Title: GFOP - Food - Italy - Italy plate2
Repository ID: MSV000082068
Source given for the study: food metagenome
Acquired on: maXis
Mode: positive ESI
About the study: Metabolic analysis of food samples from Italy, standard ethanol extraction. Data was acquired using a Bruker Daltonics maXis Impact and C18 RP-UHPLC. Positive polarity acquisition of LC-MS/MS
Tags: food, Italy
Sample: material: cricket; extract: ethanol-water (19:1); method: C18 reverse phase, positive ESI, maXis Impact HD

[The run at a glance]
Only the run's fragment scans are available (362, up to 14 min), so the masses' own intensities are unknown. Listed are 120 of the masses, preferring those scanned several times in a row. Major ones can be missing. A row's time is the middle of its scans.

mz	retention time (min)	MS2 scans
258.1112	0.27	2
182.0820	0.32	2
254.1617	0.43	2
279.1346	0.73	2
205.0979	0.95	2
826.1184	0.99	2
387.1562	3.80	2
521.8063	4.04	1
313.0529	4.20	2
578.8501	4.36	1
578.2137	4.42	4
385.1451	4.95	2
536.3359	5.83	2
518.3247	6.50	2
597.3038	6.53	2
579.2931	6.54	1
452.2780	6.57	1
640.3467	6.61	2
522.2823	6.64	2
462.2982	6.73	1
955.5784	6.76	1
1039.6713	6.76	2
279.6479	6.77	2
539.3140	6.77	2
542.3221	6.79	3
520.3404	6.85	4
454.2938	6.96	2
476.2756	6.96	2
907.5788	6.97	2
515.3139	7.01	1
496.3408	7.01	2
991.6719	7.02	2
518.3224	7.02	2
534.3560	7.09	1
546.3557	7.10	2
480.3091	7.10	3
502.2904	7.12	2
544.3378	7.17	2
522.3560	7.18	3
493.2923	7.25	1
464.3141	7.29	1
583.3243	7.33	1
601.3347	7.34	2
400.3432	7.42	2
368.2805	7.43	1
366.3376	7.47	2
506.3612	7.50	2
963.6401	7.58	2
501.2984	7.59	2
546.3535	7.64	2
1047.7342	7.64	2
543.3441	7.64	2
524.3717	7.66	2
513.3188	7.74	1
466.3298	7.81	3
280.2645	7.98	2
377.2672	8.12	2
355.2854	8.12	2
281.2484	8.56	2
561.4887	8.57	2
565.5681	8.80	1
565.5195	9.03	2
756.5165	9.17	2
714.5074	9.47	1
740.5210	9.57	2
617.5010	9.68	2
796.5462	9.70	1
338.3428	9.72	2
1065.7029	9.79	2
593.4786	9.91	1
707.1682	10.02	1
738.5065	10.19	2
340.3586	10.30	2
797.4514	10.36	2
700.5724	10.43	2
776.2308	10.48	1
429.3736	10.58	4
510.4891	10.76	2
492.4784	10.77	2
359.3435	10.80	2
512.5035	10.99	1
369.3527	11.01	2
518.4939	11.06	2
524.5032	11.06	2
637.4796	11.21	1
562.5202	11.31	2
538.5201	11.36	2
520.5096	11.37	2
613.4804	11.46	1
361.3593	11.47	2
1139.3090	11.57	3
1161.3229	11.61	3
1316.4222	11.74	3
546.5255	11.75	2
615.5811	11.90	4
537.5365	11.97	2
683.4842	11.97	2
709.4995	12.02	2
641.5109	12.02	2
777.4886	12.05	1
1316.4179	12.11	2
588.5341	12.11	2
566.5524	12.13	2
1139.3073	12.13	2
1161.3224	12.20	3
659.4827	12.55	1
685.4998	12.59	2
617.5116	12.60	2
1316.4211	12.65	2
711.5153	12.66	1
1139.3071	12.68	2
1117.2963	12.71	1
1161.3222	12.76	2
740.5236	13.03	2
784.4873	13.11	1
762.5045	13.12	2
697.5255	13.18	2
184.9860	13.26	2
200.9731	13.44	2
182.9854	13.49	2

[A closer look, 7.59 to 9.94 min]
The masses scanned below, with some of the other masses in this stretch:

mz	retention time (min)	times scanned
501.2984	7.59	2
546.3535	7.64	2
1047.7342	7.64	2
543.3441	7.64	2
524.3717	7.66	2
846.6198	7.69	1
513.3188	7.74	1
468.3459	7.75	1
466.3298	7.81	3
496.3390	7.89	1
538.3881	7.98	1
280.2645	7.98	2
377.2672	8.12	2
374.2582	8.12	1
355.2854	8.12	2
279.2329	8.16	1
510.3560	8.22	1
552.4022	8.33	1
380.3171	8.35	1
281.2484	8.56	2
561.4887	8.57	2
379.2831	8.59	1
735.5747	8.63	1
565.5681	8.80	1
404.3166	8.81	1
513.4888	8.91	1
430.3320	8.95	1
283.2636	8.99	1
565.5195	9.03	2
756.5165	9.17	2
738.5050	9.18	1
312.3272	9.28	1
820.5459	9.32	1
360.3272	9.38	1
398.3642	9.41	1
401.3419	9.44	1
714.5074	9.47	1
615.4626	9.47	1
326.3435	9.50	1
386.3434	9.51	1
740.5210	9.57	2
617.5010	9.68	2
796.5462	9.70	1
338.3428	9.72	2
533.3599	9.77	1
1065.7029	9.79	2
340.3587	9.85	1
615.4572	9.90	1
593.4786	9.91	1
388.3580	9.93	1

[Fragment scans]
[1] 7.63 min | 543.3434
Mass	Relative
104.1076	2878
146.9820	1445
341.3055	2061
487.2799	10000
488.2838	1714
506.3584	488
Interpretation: Neutral losses: C4H8 to 487.2799. Fragments with one fitting formula: 104.1076 C5H14NO+. Commonly read as 104.1076 (choline), though other structures fit.

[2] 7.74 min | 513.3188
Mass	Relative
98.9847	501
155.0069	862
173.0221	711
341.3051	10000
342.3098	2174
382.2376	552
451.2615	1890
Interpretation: Likely the lipid LPG 18:0 (C24H49O9P, [M+H]+). (p = 0.75).
Peak formulas, by exact mass:
- 98.9847 = H4O4P+
- 173.0221 = C3H10O6P+
- 341.3051 = C21H41O3+

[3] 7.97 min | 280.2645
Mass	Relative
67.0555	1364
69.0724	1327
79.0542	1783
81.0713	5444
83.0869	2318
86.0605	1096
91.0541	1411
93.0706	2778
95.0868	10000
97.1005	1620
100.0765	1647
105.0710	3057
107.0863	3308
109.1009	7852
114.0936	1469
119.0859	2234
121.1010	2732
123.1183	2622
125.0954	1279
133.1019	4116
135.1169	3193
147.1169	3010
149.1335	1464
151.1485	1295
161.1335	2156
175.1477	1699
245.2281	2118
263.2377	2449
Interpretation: Tentatively the lipid FA 18:2 amide (C18H33NO, [M+H]+). (p = 0.65).
Peak formulas, by exact mass:
- 67.0555 = C5H7+
- 79.0542 = C6H7+
- 81.0713 = C6H9+
- 83.0869 = C6H11+
- 86.0605 = C4H8NO+
- 91.0541 = C7H7+
- 93.0706 = C7H9+
- 95.0868 = C7H11+
- 100.0765 = C5H10NO+
- 105.0710 = C8H9+
- 107.0863 = C8H11+
- 109.1009 = C8H13+
- 119.0859 = C9H11+
- 121.1010 = C9H13+
- 123.1183 = C9H15+
- 133.1019 = C10H13+
- 135.1169 = C10H15+
- 147.1169 = C11H15+
- 149.1335 = C11H17+
- 151.1485 = C11H19+
- 245.2281 = C18H29+ (H2O + NH3 lost)
- 263.2377 = C18H31O+ (NH3 lost)

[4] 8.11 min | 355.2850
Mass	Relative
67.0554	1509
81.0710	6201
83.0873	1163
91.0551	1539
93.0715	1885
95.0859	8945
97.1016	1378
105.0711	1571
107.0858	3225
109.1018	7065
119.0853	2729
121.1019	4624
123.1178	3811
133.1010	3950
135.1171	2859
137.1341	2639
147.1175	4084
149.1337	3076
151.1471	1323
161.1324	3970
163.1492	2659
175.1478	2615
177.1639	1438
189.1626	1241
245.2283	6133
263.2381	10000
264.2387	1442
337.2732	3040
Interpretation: C21H39O4+; most likely C21H38O4 as [M+H]+. No structure assigned. (p = 0.96).
Peak formulas, by exact mass:
- 67.0554 = C5H7+
- 81.0710 = C6H9+
- 91.0551 = C7H7+
- 95.0859 = C7H11+
- 97.1016 = C7H13+
- 105.0711 = C8H9+
- 107.0858 = C8H11+
- 109.1018 = C8H13+
- 119.0853 = C9H11+
- 121.1019 = C9H13+
- 123.1178 = C9H15+
- 133.1010 = C10H13+
- 135.1171 = C10H15+
- 137.1341 = C10H17+
- 147.1175 = C11H15+
- 149.1337 = C11H17+
- 161.1324 = C12H17+
- 163.1492 = C12H19+
- 177.1639 = C13H21+
- 245.2283 = C18H29+
- 263.2381 = C18H31O+ (C3H8O3 lost)

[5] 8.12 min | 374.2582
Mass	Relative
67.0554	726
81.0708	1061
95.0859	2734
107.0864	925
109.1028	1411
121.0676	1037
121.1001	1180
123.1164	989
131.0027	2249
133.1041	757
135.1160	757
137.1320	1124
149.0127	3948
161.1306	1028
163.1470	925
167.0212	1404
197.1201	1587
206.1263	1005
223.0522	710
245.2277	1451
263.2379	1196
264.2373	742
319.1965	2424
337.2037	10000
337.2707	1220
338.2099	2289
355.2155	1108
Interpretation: Fragments with one fitting formula: 107.0864 C8H11+, 95.0859 C7H11+, 81.0708 C6H9+, 67.0554 C5H7+.

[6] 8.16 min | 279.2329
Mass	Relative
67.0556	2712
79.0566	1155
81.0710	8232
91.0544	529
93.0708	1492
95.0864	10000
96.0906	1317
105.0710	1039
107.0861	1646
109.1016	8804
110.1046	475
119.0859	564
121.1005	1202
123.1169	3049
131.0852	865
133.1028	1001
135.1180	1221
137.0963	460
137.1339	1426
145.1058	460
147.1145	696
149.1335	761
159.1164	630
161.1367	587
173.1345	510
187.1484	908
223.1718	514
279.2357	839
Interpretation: Likely the lipid FA 18:3 (C18H30O2, [M+H]+). (p = 0.82).
Peak formulas, by exact mass:
- 81.0710 = C6H9+
- 91.0544 = C7H7+
- 93.0708 = C7H9+
- 95.0864 = C7H11+
- 105.0710 = C8H9+
- 107.0861 = C8H11+
- 109.1016 = C8H13+
- 119.0859 = C9H11+
- 123.1169 = C9H15+
- 131.0852 = C10H11+
- 133.1028 = C10H13+
- 135.1180 = C10H15+
- 137.0963 = C9H13O+
- 137.1339 = C10H17+
- 149.1335 = C11H17+
- 223.1718 = C14H23O2+ (C4H8 lost)
- 279.2357 = precursor

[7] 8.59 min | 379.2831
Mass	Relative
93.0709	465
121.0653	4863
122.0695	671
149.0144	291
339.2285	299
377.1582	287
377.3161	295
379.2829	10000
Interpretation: Likely the lipid MG 18:1 (C21H40O4, [M+Na]+). Another ion of the same compound would help confirm this. (p = 0.89).
Peak formulas, by exact mass:
- 93.0709 = C7H9+
- 121.0653 = C8H9O+
- 379.2829 = precursor

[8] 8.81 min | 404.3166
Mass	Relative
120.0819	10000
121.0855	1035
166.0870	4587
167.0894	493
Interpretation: Likely Phe-C16:0, CCCCCCCCCCCCCCCC(=O)NC(Cc1ccccc1)C(=O)O or a close isomer (C25H41NO3, [M+H]+). (p = 0.89). Class: Carboxylic acids and derivatives.
Peak formulas, by exact mass:
- 120.0819 = C8H10N+
- 166.0870 = C9H12NO2+

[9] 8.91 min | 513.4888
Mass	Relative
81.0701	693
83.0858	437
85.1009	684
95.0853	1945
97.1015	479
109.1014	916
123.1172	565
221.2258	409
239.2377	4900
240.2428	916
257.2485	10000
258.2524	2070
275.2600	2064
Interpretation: The ion is C32H65O4+. (p = 1.00). Class: Fatty Acyls.
Peak formulas, by exact mass:
- 81.0701 = C6H9+
- 83.0858 = C6H11+
- 85.1009 = C6H13+
- 95.0853 = C7H11+
- 97.1015 = C7H13+
- 109.1014 = C8H13+
- 123.1172 = C9H15+
- 239.2377 = C16H31O+
- 257.2485 = C16H33O2+
- 275.2600 = C16H35O3+

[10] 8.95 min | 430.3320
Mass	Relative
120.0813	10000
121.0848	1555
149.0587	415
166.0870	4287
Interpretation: C27H44NO3+; most likely C27H43NO3 as [M+H]+. No structure assigned. (p = 1.00). Class: Carboxylic acids and derivatives.
Peak formulas, by exact mass:
- 120.0813 = C8H10N+
- 166.0870 = C9H12NO2+

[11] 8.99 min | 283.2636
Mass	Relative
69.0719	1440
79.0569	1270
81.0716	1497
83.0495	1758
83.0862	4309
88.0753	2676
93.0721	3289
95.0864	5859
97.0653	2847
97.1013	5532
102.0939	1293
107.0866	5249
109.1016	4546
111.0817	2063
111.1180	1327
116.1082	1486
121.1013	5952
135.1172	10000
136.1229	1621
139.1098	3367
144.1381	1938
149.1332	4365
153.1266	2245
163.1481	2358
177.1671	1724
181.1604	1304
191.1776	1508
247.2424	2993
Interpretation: The ion is C18H35O2+. (p = 1.00).
Peak formulas, by exact mass:
- 83.0495 = C5H7O+
- 83.0862 = C6H11+
- 95.0864 = C7H11+
- 97.0653 = C6H9O+
- 97.1013 = C7H13+
- 107.0866 = C8H11+
- 109.1016 = C8H13+
- 111.0817 = C7H11O+
- 111.1180 = C8H15+
- 121.1013 = C9H13+
- 135.1172 = C10H15+
- 149.1332 = C11H17+
- 181.1604 = C12H21O+
- 247.2424 = C18H31+ (2 H2O lost)

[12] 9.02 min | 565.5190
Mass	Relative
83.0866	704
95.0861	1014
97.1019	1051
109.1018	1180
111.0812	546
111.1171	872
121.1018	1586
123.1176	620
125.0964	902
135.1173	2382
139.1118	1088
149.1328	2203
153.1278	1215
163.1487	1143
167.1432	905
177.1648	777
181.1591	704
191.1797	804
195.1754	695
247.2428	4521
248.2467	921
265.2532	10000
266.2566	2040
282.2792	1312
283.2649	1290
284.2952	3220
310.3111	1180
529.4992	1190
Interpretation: The ion is C36H69O4+. (p = 1.00). Class: Fatty Acyls.
Peak formulas, by exact mass:
- 83.0866 = C6H11+
- 95.0861 = C7H11+
- 97.1019 = C7H13+
- 109.1018 = C8H13+
- 111.0812 = C7H11O+
- 111.1171 = C8H15+
- 121.1018 = C9H13+
- 123.1176 = C9H15+
- 125.0964 = C8H13O+
- 135.1173 = C10H15+
- 139.1118 = C9H15O+
- 149.1328 = C11H17+
- 153.1278 = C10H17O+
- 163.1487 = C12H19+
- 167.1432 = C11H19O+
- 177.1648 = C13H21+
- 181.1591 = C12H21O+
- 191.1797 = C14H23+
- 195.1754 = C13H23O+
- 247.2428 = C18H31+
- 265.2532 = C18H33O+
- 283.2649 = C18H35O2+
- 529.4992 = C36H65O2+ (2 H2O lost)

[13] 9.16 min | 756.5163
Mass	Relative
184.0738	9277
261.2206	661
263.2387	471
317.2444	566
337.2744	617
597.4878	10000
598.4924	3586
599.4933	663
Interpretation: Tentatively the lipid PE 36:4;O (C41H74NO9P, [M+H]+). (p = 0.61).
Peak formulas, by exact mass:
- 184.0738 = C5H15NO4P+
- 263.2387 = C18H31O+
- 337.2744 = C21H37O3+

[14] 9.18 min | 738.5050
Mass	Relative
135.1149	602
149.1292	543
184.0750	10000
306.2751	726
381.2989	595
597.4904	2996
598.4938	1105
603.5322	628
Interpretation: Appears at about the same time as scan 13, and together they fit one molecule, C41H74NO9P, as [M+H]+ there and [M+H-H2O]+ here. So this ion is probably C41H73NO8P+.
Peak formulas, by exact mass:
- 184.0750 = C5H15NO4P+
- 597.4904 = C39H65O4+

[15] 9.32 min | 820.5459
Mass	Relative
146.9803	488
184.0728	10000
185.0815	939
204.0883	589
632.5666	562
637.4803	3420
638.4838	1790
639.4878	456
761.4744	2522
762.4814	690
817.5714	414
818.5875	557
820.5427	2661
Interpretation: The ion is C44H80NNaO9P+. (p = 0.94). Class: Glycerophospholipids.
Peak formulas, by exact mass:
- 185.0815 = C9H13O4+
- 204.0883 = C8H14NO5+
- 632.5666 = C40H74NO4+
- 761.4744 = C41H71NaO9P+ (C3H9N lost)
- 820.5427 = precursor

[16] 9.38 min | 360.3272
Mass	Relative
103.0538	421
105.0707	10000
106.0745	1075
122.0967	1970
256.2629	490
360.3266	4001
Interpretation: Likely C16 0 N-Acyl 2-phenylethylamine, CCCCCCCCCCCCCCCC(=O)NCCc1ccccc1 or a close isomer (C24H41NO, [M+H]+). (p = 0.80). Class: Fatty Acyls.
Peak formulas, by exact mass:
- 103.0538 = C8H7+
- 105.0707 = C8H9+
- 122.0967 = C8H12N+
- 360.3266 = precursor

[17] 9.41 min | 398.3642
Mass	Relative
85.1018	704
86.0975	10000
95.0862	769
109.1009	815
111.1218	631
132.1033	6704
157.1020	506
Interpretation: [M+H]+ of C24H47NO3; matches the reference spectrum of CCCCCCCCCCCCCCCCCC(=O)NC(CC(C)C)C(=O)O. Chain, branch and double-bond positions are not determined.
Peak formulas, by exact mass:
- 85.1018 = C6H13+
- 86.0975 = C5H12N+
- 95.0862 = C7H11+
- 109.1009 = C8H13+
- 132.1033 = C6H14NO2+

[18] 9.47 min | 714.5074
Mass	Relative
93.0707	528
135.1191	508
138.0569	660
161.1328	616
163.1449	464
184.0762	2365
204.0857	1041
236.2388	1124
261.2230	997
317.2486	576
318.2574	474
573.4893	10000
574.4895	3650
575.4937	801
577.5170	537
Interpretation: The ion is C39H73NO8P+. (p = 1.00). Class: Glycerophospholipids.
Peak formulas, by exact mass:
- 93.0707 = C7H9+
- 161.1328 = C12H17+
- 184.0762 = C12H10NO+
- 236.2388 = C16H30N+
- 261.2230 = C18H29O+
- 317.2486 = C21H33O2+
- 573.4893 = C37H65O4+

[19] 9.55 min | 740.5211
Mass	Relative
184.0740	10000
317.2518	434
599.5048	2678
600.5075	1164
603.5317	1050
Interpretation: The ion is C41H75NO8P+. (p = 1.00). Class: Glycerophospholipids.
Peak formulas, by exact mass:
- 184.0740 = C5H15NO4P+
- 599.5048 = C39H67O4+

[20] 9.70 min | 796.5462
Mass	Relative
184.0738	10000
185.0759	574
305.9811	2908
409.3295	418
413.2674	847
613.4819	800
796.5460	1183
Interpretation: C44H79NO9P+; most likely C44H78NO9P as [M+H]+. No structure assigned. (p = 0.90). Class: Glycerophospholipids.
Peak formulas, by exact mass:
- 184.0738 = C5H15NO4P+
- 413.2674 = C19H42O7P+
- 613.4819 = C32H70O8P+
- 796.5460 = precursor

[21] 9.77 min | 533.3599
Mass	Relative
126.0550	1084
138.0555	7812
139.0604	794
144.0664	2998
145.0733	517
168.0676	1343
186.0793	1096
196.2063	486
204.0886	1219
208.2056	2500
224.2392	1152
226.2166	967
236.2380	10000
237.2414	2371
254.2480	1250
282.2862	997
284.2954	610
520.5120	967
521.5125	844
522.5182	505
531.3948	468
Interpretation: Ranked ion formulas (unconfirmed): C30H49N2O6+, score 0.19. Fragments with one fitting formula: 144.0664 C6H10NO3+.

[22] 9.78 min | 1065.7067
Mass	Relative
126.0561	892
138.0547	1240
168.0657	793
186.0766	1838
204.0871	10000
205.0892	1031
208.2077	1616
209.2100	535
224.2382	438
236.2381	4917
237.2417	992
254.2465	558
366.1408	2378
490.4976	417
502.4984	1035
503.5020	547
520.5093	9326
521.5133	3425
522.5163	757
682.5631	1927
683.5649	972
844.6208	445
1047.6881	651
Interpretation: Tentatively CCCCCCCCCCCCCC=CC(O)C(COC1OC(CO)C(OC2OC(CO)C(O)C(OC3OC(CO)C(O)C(O)C3NC(C)=O)C2O)C(O)C1O)NC(=O)CCCCCCCCCCCCCCC or a related isomer (C54H100N2O18, [M+H]+). (p = 0.52). Class: Sphingolipids.
Peak formulas, by exact mass:
- 126.0561 = C6H8NO2+
- 138.0547 = C7H8NO2+
- 168.0657 = C8H10NO3+
- 186.0766 = C8H12NO4+
- 204.0871 = C8H14NO5+
- 208.2077 = C14H26N+
- 224.2382 = C15H30N+
- 236.2381 = C16H30N+
- 366.1408 = C14H24NO10+
- 502.4984 = C34H64NO+
- 682.5631 = C40H76NO7+
- 844.6208 = C46H86NO12+

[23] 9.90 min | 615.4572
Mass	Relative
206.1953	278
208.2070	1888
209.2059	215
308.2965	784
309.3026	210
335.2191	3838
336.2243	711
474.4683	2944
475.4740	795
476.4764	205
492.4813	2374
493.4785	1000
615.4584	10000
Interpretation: The ion is C36H64NaO6+. Another ion of the same compound would help confirm this.

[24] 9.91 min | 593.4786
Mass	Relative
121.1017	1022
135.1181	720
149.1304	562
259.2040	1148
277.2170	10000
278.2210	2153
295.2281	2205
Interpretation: The ion is C36H65O6+. (p = 0.96).
Ranked candidates for C36H64O6 [M+H]+:
- CCCCCCCCC=CCCCCCCC(OC(=O)CCCCCCCC=CCCCCCCCC(=O)O)C(=O)O: 0.12
- something else: 0.88
Peak formulas, by exact mass:
- 121.1017 = C9H13+
- 135.1181 = C10H15+
- 277.2170 = C18H29O2+
- 295.2281 = C18H31O3+

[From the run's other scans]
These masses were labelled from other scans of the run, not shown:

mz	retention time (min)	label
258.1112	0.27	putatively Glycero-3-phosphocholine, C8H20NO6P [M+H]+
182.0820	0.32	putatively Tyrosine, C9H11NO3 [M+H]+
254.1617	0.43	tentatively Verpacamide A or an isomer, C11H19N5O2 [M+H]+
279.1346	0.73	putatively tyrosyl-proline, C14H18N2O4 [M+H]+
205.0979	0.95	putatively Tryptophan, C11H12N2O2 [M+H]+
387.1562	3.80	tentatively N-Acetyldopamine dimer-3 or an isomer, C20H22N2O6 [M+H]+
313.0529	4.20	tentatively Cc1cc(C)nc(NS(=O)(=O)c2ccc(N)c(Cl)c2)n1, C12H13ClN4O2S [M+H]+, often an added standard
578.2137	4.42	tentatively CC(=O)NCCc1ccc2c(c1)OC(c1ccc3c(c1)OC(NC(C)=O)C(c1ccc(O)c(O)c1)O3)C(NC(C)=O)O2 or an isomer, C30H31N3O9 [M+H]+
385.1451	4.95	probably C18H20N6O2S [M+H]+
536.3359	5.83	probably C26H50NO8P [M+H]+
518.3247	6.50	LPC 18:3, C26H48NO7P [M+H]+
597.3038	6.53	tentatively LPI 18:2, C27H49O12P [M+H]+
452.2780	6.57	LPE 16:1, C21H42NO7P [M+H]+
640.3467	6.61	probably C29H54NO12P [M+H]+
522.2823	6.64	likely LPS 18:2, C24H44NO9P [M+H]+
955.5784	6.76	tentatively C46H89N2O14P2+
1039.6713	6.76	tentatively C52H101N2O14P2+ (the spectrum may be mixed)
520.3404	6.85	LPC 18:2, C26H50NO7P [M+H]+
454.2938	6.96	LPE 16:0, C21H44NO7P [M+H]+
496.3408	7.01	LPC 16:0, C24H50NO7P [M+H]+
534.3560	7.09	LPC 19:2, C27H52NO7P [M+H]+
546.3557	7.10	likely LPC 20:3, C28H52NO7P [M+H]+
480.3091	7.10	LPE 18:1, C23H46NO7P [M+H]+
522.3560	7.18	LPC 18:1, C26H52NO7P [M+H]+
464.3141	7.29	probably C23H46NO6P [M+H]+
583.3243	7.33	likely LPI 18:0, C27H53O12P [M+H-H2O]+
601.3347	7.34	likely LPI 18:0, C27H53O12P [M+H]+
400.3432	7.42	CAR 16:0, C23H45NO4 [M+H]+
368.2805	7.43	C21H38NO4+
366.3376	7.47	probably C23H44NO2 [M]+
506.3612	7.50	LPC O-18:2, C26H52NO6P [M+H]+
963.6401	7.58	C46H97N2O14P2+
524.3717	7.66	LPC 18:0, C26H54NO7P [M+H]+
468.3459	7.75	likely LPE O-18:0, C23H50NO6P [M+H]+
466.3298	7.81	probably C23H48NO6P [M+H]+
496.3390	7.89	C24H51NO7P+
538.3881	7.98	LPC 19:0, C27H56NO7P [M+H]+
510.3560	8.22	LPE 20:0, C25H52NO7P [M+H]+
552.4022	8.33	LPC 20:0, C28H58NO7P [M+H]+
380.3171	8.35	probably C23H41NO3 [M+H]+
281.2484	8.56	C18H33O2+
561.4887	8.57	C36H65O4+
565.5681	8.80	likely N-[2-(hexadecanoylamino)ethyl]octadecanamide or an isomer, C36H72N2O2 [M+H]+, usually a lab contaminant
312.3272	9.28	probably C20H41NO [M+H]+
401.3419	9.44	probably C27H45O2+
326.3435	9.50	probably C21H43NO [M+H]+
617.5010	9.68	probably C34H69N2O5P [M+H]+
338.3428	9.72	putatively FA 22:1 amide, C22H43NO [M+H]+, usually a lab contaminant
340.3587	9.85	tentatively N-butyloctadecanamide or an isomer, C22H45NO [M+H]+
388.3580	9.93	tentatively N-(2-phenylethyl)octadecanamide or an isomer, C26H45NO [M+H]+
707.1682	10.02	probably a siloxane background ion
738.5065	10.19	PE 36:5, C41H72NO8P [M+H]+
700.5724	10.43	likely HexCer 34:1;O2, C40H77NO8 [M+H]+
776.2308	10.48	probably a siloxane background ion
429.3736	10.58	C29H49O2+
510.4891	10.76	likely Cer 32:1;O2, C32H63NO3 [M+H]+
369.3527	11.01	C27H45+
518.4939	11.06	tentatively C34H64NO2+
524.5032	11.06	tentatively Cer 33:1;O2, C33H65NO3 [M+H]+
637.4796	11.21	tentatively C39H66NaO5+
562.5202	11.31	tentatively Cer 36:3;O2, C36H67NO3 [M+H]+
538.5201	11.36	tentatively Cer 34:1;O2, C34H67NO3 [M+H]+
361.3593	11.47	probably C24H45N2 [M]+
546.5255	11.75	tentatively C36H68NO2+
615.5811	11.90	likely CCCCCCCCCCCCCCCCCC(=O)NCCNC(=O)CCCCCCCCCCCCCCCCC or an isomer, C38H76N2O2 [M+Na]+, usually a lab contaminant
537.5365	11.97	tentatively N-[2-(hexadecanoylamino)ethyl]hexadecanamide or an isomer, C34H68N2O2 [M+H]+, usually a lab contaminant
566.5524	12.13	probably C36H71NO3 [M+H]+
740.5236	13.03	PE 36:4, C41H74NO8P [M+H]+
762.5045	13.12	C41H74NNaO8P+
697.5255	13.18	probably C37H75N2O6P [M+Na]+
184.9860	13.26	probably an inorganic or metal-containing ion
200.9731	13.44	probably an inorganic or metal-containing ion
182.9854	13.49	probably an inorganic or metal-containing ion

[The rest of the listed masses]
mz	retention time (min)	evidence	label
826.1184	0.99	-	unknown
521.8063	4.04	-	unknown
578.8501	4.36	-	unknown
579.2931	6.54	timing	probably [M+H-H2O]+ of the molecule that gives 597.3038 (tentatively LPI 18:2)
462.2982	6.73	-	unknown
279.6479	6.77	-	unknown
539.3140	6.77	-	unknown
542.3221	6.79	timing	probably [M+Na]+ of the molecule that gives 520.3404 (LPC 18:2)
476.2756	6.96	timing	probably [M+Na]+ of the molecule that gives 454.2938 (LPE 16:0)
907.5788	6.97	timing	probably [2M+H]+ of the molecule that gives 454.2938 (LPE 16:0)
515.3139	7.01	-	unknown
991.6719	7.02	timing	probably [2M+H]+ of the molecule that gives 496.3408 (LPC 16:0)
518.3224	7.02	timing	probably [M+Na]+ of the molecule that gives 496.3408 (LPC 16:0)
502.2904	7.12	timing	probably [M+Na]+ of the molecule that gives 480.3091 (LPE 18:1)
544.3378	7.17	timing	probably [M+Na]+ of the molecule that gives 522.3560 (LPC 18:1)
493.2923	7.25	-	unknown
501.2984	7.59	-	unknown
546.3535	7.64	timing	probably [M+Na]+ of the molecule that gives 524.3717 (LPC 18:0)
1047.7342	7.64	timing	probably [2M+H]+ of the molecule that gives 524.3717 (LPC 18:0)
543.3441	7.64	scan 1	unknown
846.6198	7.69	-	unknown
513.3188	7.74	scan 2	likely LPG 18:0, C24H49O9P [M+H]+
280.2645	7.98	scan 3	tentatively FA 18:2 amide, C18H33NO [M+H]+
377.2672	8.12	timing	probably [M+Na]+ of the molecule that gives 355.2854 (C21H38O4)
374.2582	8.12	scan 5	unknown
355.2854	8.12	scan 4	probably C21H38O4 [M+H]+
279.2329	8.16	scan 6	likely FA 18:3, C18H30O2 [M+H]+
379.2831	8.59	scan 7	likely MG 18:1, C21H40O4 [M+Na]+
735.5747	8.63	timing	probably [2M+Na]+ of the molecule that gives 379.2831 (likely MG 18:1)
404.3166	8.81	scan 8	likely Phe-C16:0 or an isomer, C25H41NO3 [M+H]+
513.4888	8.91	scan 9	C32H65O4+
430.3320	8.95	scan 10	probably C27H43NO3 [M+H]+
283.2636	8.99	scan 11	C18H35O2+
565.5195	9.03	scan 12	C36H69O4+
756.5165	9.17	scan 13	tentatively PE 36:4;O, C41H74NO9P [M+H]+
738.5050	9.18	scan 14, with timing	probably [M+H-H2O]+ of the molecule that gives 756.5165 (tentatively PE 36:4;O)
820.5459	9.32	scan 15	C44H80NNaO9P+
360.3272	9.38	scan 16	likely C16 0 N-Acyl 2-phenylethylamine or an isomer, C24H41NO [M+H]+
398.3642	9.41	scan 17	putatively CCCCCCCCCCCCCCCCCC(=O)NC(CC(C)C)C(=O)O or an isomer, C24H47NO3 [M+H]+
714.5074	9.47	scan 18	C39H73NO8P+
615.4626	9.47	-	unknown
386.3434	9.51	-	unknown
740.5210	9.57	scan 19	C41H75NO8P+
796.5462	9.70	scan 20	probably C44H78NO9P [M+H]+
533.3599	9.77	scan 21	unknown
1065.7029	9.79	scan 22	tentatively CCCCCCCCCCCCCC=CC(O)C(COC1OC(CO)C(OC2OC(CO)C(O)C(OC3OC(CO)C(O)C(O)C3NC(C)=O)C2O)C(O)C1O)NC(=O)CCCCCCCCCCCCCCC or an isomer, C54H100N2O18 [M+H]+
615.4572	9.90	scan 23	probably C36H64NaO6+
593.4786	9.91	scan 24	C36H65O6+
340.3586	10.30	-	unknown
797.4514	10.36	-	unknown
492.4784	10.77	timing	probably [M+H-H2O]+ of the molecule that gives 510.4891 (likely Cer 32:1;O2)
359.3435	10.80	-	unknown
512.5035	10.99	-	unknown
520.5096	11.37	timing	probably [M+H-H2O]+ of the molecule that gives 538.5201 (tentatively Cer 34:1;O2)
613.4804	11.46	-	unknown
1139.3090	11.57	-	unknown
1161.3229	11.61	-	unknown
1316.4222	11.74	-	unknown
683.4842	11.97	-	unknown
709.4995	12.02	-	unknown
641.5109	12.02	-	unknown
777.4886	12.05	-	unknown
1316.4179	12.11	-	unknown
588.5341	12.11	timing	probably [M+Na]+ of the molecule that gives 566.5524 (C36H71NO3)
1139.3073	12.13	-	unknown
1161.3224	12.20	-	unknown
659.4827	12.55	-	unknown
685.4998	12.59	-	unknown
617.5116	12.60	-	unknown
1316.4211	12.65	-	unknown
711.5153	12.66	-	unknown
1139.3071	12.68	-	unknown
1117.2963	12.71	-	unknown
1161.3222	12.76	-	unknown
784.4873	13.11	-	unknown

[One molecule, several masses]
- At 6.53 min, 2 masses probably come from one molecule, tentatively LPI 18:2 (C27H49O12P): 597.3038 [M+H]+ and 579.2931 [M+H-H2O]+.
- At 6.85 min, 2 masses probably come from one molecule, LPC 18:2 (C26H50NO7P): 520.3404 [M+H]+ and 542.3221 [M+Na]+.
- At 6.96 min, 3 masses probably come from one molecule, LPE 16:0 (C21H44NO7P): 454.2938 [M+H]+, 476.2756 [M+Na]+ and 907.5788 [2M+H]+.
- At 7.01 min, 3 masses probably come from one molecule, LPC 16:0 (C24H50NO7P): 496.3408 [M+H]+, 518.3224 [M+Na]+ and 991.6719 [2M+H]+.
- At 7.10 min, 2 masses probably come from one molecule, LPE 18:1 (C23H46NO7P): 480.3091 [M+H]+ and 502.2904 [M+Na]+.
- At 7.18 min, 2 masses probably come from one molecule, LPC 18:1 (C26H52NO7P): 522.3560 [M+H]+ and 544.3378 [M+Na]+.
- At 7.66 min, 3 masses probably come from one molecule, LPC 18:0 (C26H54NO7P): 524.3717 [M+H]+, 546.3535 [M+Na]+ and 1047.7342 [2M+H]+.
- At 8.12 min, 2 masses probably come from one molecule, C21H38O4: 355.2854 [M+H]+ and 377.2672 [M+Na]+.
- At 8.59 min, 2 masses probably come from one molecule, likely MG 18:1 (C21H40O4): 379.2831 [M+Na]+ and 735.5747 [2M+Na]+.
- At 9.17 min, 2 masses probably come from one molecule, tentatively PE 36:4;O (C41H74NO9P): 756.5165 [M+H]+ and 738.5050 [M+H-H2O]+.
- At 10.76 min, 2 masses probably come from one molecule, likely Cer 32:1;O2 (C32H63NO3): 510.4891 [M+H]+ and 492.4784 [M+H-H2O]+.
- At 11.36 min, 2 masses probably come from one molecule, tentatively Cer 34:1;O2 (C34H67NO3): 538.5201 [M+H]+ and 520.5096 [M+H-H2O]+.
- At 12.13 min, 2 masses probably come from one molecule, C36H71NO3: 566.5524 [M+H]+ and 588.5341 [M+Na]+.